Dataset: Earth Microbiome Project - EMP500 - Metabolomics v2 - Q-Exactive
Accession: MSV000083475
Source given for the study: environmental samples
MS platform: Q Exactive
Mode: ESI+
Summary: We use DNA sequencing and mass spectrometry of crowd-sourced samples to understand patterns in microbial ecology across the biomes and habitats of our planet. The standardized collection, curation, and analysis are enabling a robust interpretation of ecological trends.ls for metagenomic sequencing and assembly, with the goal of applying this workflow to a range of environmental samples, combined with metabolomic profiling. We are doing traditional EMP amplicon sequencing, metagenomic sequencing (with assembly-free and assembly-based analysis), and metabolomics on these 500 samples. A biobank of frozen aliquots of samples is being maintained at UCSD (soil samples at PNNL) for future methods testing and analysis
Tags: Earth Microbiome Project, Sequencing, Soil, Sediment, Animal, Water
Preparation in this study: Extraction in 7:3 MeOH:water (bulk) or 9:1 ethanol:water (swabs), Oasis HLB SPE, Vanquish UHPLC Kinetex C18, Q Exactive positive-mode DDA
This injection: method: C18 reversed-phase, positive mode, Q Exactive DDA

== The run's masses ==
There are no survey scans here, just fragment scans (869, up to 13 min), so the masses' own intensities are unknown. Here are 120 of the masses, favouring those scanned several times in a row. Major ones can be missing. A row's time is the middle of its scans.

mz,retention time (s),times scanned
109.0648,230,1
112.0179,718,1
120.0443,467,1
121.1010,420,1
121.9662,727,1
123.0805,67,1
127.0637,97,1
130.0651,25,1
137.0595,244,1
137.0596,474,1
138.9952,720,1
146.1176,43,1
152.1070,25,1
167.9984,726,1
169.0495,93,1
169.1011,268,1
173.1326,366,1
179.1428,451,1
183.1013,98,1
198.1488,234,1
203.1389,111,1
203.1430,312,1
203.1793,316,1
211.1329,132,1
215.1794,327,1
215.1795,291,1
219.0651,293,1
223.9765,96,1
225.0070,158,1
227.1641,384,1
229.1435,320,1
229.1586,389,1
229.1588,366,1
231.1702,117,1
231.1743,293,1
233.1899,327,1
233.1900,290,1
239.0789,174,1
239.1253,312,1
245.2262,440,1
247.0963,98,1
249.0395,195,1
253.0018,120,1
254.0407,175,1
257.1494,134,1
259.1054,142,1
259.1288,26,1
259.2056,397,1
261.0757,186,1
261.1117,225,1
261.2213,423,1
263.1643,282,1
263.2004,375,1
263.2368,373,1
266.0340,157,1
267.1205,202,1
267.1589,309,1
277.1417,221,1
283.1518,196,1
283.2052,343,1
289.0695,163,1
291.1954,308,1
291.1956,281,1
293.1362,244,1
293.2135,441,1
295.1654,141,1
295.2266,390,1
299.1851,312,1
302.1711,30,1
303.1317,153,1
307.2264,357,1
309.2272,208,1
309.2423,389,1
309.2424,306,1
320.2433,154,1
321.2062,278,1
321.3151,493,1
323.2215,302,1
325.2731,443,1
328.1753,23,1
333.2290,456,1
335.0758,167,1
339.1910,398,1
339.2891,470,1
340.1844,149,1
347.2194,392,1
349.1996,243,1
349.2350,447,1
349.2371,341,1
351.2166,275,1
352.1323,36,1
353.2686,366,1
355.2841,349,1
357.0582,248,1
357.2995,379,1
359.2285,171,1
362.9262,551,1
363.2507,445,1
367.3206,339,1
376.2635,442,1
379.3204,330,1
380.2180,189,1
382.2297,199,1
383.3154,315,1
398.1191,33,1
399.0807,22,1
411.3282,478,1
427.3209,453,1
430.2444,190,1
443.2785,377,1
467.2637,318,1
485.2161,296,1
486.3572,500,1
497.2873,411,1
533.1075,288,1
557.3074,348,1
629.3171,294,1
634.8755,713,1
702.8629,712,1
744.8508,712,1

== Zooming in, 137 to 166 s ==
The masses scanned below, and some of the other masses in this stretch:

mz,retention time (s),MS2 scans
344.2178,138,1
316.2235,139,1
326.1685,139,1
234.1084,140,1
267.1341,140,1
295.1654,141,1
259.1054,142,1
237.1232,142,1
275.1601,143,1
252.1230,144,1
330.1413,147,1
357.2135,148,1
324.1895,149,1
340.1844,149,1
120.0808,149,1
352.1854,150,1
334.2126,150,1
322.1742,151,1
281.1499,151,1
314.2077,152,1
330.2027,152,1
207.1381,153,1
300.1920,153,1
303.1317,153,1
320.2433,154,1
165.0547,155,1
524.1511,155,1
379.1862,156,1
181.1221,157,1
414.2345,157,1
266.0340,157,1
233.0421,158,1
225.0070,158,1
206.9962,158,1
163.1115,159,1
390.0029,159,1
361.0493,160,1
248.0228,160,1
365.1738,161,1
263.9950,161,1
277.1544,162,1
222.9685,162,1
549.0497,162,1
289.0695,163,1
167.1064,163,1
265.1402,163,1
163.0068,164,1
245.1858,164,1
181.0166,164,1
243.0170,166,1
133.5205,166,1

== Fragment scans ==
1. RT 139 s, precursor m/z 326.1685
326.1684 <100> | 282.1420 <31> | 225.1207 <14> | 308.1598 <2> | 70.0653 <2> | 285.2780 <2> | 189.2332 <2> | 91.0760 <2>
Ion C13H25N3NaO5+, likely [M+Na]+ of C13H25N3O5; structure open.
Peak assignments: 326.1684: C13H25N3NaO5+ precursor; 282.1420: C11H21N3NaO4+; 225.1207: C9H18N2NaO3+; 91.0760: C4H11O2+; 70.0653: C4H8N+

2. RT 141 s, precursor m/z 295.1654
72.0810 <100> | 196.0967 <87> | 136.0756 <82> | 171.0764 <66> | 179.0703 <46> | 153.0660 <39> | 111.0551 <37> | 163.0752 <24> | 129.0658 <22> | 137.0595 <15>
[M+H]+ of C15H22N2O4; a weak lead is COC(=O)C(Cc1ccc(O)cc1)NC(=O)C(N)C(C)C or something close to it. Class: Carboxylic acids and derivatives.
Structure candidates for C15H22N2O4 [M+H]+, most likely first: COC(=O)C(Cc1ccc(O)cc1)NC(=O)C(N)C(C)C, p=0.35; not listed, p=0.65
Peak assignments: 196.0967: C10H14NO3+; 179.0703: C10H11O3+; 171.0764: C7H11N2O3+; 163.0752: C10H11O2+; 153.0660: C7H9N2O2+; 137.0595: C8H9O2+; 136.0756: C8H10NO+; 129.0658: C5H9N2O2+; 111.0551: C5H7N2O+; 72.0810: C4H10N+

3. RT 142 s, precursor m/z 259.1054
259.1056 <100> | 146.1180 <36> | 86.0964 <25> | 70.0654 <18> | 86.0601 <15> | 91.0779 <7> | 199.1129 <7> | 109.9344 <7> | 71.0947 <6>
The ion is C12H16N2NaO3+. Another ion of the same compound would help confirm this.

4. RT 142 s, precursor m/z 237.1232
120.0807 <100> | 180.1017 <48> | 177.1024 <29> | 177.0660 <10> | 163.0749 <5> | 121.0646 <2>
[M+H]+ of C12H16N2O3; probably methyl (2S)-2-[(2-aminoacetyl)amino]-3-phenylpropanoate, COC(=O)C(Cc1ccccc1)NC(=O)CN or a near isomer. Class: Carboxylic acids and derivatives.
Peak assignments: 180.1017: C10H14NO2+; 177.1024: C10H13N2O+; 177.0660: C9H9N2O2+; 163.0749: C10H11O2+; 120.0807: C8H10N+

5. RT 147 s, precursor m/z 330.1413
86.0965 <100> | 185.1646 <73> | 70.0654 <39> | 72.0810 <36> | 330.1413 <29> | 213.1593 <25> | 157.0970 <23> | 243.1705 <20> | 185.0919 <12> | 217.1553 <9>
Low-mass fragments fit 157.0970 C7H13N2O2+, 86.0965 C5H12N+, 72.0810 C4H10N+, 70.0654 C4H8N+.

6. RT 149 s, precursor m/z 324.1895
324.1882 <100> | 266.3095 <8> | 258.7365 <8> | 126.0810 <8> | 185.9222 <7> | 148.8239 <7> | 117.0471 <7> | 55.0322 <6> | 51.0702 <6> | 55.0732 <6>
The ion is C14H27N3NaO4+. This scan alone may not settle the call.

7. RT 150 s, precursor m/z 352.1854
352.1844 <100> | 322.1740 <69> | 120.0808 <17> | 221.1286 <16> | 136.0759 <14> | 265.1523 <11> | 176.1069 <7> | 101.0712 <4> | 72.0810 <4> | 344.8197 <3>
Ion formula probably C17H26N3O5+. This scan alone may not settle the call.

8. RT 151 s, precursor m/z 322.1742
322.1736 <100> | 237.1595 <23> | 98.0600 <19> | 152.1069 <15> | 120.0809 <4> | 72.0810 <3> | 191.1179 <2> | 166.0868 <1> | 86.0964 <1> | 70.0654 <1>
Ion C14H25N3NaO4+, likely [M+Na]+ of C14H25N3O4; structure open. Another ion of the same compound would help confirm this.
Peak assignments: 322.1736: C14H25N3NaO4+ precursor; 237.1595: C13H21N2O2+; 191.1179: C11H15N2O+; 166.0868: C9H12NO2+; 152.1069: C9H14NO+; 120.0809: C8H10N+; 98.0600: C5H8NO+; 86.0964: C5H12N+; 72.0810: C4H10N+; 70.0654: C4H8N+

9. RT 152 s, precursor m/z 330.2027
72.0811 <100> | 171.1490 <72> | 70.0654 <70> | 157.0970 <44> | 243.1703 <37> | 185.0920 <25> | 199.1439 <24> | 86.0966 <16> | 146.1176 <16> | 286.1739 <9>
Formula candidates: C15H28N3O5+ 0.22. Low-mass fragments fit 171.1490 C9H19N2O+, 157.0970 C7H13N2O2+, 146.1176 C7H16NO2+, 86.0966 C5H12N+, 72.0811 C4H10N+, 70.0654 C4H8N+.

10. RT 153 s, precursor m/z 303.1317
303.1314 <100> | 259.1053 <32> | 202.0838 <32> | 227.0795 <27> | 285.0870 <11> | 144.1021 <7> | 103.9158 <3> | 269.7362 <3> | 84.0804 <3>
Ion C14H20N2NaO4+, likely [M+Na]+ of C14H20N2O4; structure open. Class: Carboxylic acids and derivatives.
Structure candidates for C14H20N2O4 [M+Na]+, most likely first: COC(=O)C(Cc1ccccc1)NC(=O)C(N)C(C)O (in silico), p=0.15; not listed, p=0.85
Peak assignments: 303.1314: C14H20N2NaO4+ precursor; 259.1053: C12H16N2NaO3+; 227.0795: C11H12N2NaO2+; 202.0838: C10H13NNaO2+; 144.1021: C7H14NO2+; 84.0804: C5H10N+

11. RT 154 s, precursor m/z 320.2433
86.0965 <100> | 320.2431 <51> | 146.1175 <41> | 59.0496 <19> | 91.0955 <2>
Ion formula probably C16H34NO5+. Another ion of the same compound would help confirm this.
Peak assignments: 320.2431: C16H34NO5+ precursor; 146.1175: C7H16NO2+; 86.0965: C5H12N+; 59.0496: C3H7O+

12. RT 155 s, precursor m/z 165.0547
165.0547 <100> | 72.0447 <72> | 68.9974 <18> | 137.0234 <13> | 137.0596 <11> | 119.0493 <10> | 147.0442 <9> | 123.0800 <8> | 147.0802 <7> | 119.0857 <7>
The ion is C9H9O3+. This scan alone may not settle the call.

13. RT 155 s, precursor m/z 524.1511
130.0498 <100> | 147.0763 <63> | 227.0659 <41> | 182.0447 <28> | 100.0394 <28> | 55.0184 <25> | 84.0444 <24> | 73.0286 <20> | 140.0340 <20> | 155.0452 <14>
Formula candidates: C22H26N3O12+ 0.19. Low-mass fragments fit 155.0452 C6H7N2O3+, 147.0763 C5H11N2O3+, 140.0340 C6H6NO3+, 130.0498 C5H8NO3+, 100.0394 C4H6NO2+, 84.0444 C4H6NO+, 73.0286 C3H5O2+.

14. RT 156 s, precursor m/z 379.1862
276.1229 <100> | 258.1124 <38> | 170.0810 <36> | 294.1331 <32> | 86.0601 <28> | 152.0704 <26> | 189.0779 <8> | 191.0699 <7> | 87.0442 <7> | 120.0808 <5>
Ion C19H27N2O6+, likely [M+H]+ of C19H26N2O6; structure open.
Peak assignments: 294.1331: C15H20NO5+; 276.1229: C15H18NO4+; 258.1124: C15H16NO3+; 191.0699: C11H11O3+; 170.0810: C8H12NO3+; 152.0704: C8H10NO2+; 120.0808: C8H10N+; 87.0442: C4H7O2+; 86.0601: C4H8NO+

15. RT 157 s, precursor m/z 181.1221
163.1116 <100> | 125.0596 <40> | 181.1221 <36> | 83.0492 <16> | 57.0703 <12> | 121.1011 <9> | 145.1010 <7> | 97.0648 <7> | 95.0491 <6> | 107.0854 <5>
Ion C11H17O2+, likely [M+H]+ of C11H16O2; structure open.
Structure candidates for C11H16O2 [M+H]+, most likely first: 3-methyl-1-(7-oxabicyclo[2.2.1]heptan-2-yl)but-2-en-1-one, CC(C)=CC(=O)C1CC2CCC1O2, p=0.09; 2,2-dimethyl-5,6,7,8-tetrahydro-3H-chromen-4-one, CC1(C)CC(=O)C2=C(CCCC2)O1, p=0.06; CC(C)=CC(=O)CC1CCCC1=O (in silico), p=0.03; not listed, p=0.82
Peak assignments: 181.1221: C11H17O2+ precursor; 163.1116: C11H15O+; 145.1010: C11H13+; 125.0596: C7H9O2+; 107.0854: C8H11+; 97.0648: C6H9O+; 95.0491: C6H7O+; 83.0492: C5H7O+; 57.0703: C4H9+

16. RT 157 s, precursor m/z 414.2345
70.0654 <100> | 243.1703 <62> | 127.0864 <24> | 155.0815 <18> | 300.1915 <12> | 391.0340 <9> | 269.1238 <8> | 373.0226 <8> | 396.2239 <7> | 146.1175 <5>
Ion C18H32N5O6+, likely [M+H]+ of C18H31N5O6; structure open. Class: Polypeptides.
Peak assignments: 396.2239: C18H30N5O5+; 300.1915: C14H26N3O4+; 269.1238: C11H17N4O4+; 243.1703: C12H23N2O3+; 155.0815: C7H11N2O2+; 146.1175: C7H16NO2+; 127.0864: C6H11N2O+; 70.0654: C4H8N+

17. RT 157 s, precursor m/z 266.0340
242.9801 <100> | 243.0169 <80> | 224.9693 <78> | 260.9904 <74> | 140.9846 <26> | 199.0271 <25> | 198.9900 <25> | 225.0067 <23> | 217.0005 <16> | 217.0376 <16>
Likely metal adduct ion.

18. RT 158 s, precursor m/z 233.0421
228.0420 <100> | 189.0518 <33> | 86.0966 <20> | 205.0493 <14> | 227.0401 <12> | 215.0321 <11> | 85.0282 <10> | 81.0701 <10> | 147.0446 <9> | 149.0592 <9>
Losses from the precursor: H2O to 215.0321, CO2 to 189.0518. Low-mass fragments fit 85.0282 C4H5O2+, 81.0701 C6H9+.

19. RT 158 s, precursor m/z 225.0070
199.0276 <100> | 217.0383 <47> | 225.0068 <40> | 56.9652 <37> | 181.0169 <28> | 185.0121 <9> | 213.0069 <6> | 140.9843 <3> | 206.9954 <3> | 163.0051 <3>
Reads as calcium adduct ion (CaC8H9O5+).

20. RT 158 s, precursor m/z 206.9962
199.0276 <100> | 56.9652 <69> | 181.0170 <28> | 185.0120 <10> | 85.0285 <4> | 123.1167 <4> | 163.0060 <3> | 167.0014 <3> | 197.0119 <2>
Reads as calcium adduct ion (CaC8H7O4+).

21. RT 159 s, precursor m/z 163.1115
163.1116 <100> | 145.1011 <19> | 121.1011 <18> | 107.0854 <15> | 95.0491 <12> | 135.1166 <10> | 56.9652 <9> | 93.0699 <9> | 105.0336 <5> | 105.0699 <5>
The ion is C11H15O+.
Peak assignments: 163.1116: C11H15O+ precursor; 145.1011: C11H13+; 135.1166: C10H15+; 107.0854: C8H11+; 105.0699: C8H9+; 105.0336: C7H5O+; 95.0491: C6H7O+; 93.0699: C7H9+

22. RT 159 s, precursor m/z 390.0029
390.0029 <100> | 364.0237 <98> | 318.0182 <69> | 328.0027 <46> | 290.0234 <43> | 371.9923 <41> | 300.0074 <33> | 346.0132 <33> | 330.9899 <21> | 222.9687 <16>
Losses from the precursor: H2O to 371.9923, CO2 to 346.0132.

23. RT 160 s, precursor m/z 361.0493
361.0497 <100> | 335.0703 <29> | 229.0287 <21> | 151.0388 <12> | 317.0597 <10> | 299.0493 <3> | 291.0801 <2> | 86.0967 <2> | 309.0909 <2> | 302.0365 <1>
Likely metal adduct ion.

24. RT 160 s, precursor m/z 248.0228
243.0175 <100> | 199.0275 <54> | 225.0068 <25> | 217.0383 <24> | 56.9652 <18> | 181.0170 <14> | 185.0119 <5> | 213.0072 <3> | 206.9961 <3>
Likely metal adduct ion.

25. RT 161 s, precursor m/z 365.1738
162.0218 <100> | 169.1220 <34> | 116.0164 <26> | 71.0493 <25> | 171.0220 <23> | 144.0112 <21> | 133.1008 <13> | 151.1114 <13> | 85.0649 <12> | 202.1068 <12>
Ion formula probably C15H29N2O6S+.
Peak assignments: 202.1068: C9H16NO4+; 169.1220: C10H17O2+; 162.0218: C5H8NO3S+; 151.1114: C10H15O+; 144.0112: C5H6NO2S+; 116.0164: C4H6NOS+; 85.0649: C5H9O+; 71.0493: C4H7O+

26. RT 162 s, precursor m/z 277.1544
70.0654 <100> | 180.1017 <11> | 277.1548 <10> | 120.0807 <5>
[M+H]+ of C15H20N2O3; probably COC(=O)C(Cc1ccccc1)NC(=O)C1CCCN1 or a near isomer. Class: Carboxylic acids and derivatives.
Peak assignments: 277.1548: C15H21N2O3+ precursor; 180.1017: C10H14NO2+; 120.0807: C8H10N+; 70.0654: C4H8N+

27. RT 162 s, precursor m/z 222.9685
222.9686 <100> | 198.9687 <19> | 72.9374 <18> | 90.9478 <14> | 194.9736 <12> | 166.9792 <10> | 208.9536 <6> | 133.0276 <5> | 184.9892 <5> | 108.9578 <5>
Likely inorganic or metal-containing ion.

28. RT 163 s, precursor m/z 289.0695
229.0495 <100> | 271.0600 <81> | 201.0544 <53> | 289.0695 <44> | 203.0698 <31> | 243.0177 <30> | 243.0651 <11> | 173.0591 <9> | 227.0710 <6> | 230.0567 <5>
Ion formula probably C15H13O6+. Possibly formed in the source.
Peak assignments: 289.0695: C15H13O6+ precursor; 271.0600: C15H11O5+; 243.0651: C14H11O4+; 229.0495: C13H9O4+; 227.0710: C14H11O3+; 203.0698: C12H11O3+; 201.0544: C12H9O3+; 173.0591: C11H9O2+

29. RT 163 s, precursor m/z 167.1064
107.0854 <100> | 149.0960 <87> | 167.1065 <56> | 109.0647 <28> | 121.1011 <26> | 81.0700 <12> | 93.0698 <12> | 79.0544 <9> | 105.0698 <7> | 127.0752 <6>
The ion is C10H15O2+.
Peak assignments: 167.1065: C10H15O2+ precursor; 149.0960: C10H13O+; 127.0752: C7H11O2+; 109.0647: C7H9O+; 107.0854: C8H11+; 105.0698: C8H9+; 93.0698: C7H9+; 81.0700: C6H9+; 79.0544: C6H7+

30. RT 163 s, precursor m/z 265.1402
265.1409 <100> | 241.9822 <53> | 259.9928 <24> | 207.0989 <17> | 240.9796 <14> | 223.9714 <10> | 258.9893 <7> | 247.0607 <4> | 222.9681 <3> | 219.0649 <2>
Ion formula probably C13H22NaO4+. This scan alone may not settle the call.

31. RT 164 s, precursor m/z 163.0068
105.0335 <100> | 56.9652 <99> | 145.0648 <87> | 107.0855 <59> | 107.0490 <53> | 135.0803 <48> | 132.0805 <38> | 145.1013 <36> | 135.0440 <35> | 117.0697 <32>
Unassigned.

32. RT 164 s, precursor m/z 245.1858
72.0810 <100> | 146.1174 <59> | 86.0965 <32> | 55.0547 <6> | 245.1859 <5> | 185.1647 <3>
Ion C12H25N2O3+, likely [M+H]+ of C12H24N2O3; structure open. Class: Carboxylic acids and derivatives.
Peak assignments: 245.1859: C12H25N2O3+ precursor; 146.1174: C7H16NO2+; 86.0965: C5H12N+; 72.0810: C4H10N+; 55.0547: C4H7+

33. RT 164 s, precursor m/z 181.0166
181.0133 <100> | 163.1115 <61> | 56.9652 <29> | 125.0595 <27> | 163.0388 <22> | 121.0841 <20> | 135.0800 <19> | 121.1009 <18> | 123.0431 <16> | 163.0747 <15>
Unknown.

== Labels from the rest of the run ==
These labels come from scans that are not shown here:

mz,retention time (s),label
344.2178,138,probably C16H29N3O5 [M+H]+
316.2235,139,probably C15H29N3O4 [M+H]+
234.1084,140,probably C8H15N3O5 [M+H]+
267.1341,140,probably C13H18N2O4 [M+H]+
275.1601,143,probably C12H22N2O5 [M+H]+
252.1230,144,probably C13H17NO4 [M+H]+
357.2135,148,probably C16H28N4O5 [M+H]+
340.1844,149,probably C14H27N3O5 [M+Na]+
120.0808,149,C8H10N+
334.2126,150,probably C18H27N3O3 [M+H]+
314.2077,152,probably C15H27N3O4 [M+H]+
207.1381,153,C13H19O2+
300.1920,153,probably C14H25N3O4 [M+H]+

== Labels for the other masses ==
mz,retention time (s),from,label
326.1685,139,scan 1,probably C13H25N3O5 [M+Na]+
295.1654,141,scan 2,"tentatively COC(=O)C(Cc1ccc(O)cc1)NC(=O)C(N)C(C)C or an isomer, C15H22N2O4 [M+H]+"
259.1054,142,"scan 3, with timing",probably [M+Na]+ of the molecule that gives 237.1232 (C12H16N2O3)
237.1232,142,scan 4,"likely methyl (2S)-2-[(2-aminoacetyl)amino]-3-phenylpropanoate or an isomer, C12H16N2O3 [M+H]+"
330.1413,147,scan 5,not assigned
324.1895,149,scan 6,probably C14H27N3NaO4+
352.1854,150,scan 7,tentatively C17H26N3O5+
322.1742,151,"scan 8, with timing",probably [M+Na]+ of the molecule that gives 300.1920 (C14H25N3O4)
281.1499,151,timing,probably [M+H]+ of the molecule that gives 303.1317 (C14H20N2O4)
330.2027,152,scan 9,not assigned
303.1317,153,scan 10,probably C14H20N2O4 [M+Na]+
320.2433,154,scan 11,tentatively C16H34NO5+
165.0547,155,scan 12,probably C9H9O3+
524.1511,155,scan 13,not assigned
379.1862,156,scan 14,probably C19H26N2O6 [M+H]+
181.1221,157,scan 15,probably C11H16O2 [M+H]+
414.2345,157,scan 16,probably C18H31N5O6 [M+H]+
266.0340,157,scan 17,probably a metal adduct ion
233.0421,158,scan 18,not assigned
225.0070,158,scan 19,probably a calcium adduct ion
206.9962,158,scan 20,probably a calcium adduct ion
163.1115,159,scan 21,C11H15O+
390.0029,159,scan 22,not assigned
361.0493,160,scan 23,probably a metal adduct ion
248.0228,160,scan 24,probably a metal adduct ion
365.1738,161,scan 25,tentatively C15H29N2O6S+
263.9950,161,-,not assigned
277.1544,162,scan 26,"likely COC(=O)C(Cc1ccccc1)NC(=O)C1CCCN1 or an isomer, C15H20N2O3 [M+H]+"
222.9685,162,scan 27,probably an inorganic or metal-containing ion
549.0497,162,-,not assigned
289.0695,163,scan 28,tentatively C15H13O6+
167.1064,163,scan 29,C10H15O2+
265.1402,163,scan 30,tentatively C13H22NaO4+
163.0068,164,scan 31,not assigned
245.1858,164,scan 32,probably C12H24N2O3 [M+H]+
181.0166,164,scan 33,not assigned
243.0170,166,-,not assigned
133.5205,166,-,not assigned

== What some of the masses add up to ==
- At 142 s, 2 masses probably come from one molecule, likely methyl (2S)-2-[(2-aminoacetyl)amino]-3-phenylpropanoate or an isomer (C12H16N2O3): 237.1232 [M+H]+ and 259.1054 [M+Na]+.
- At 153 s, 2 masses probably come from one molecule, C14H25N3O4: 300.1920 [M+H]+ and 322.1742 [M+Na]+.
- At 153 s, 2 masses probably come from one molecule, C14H20N2O4: 303.1317 [M+Na]+ and 281.1499 [M+H]+.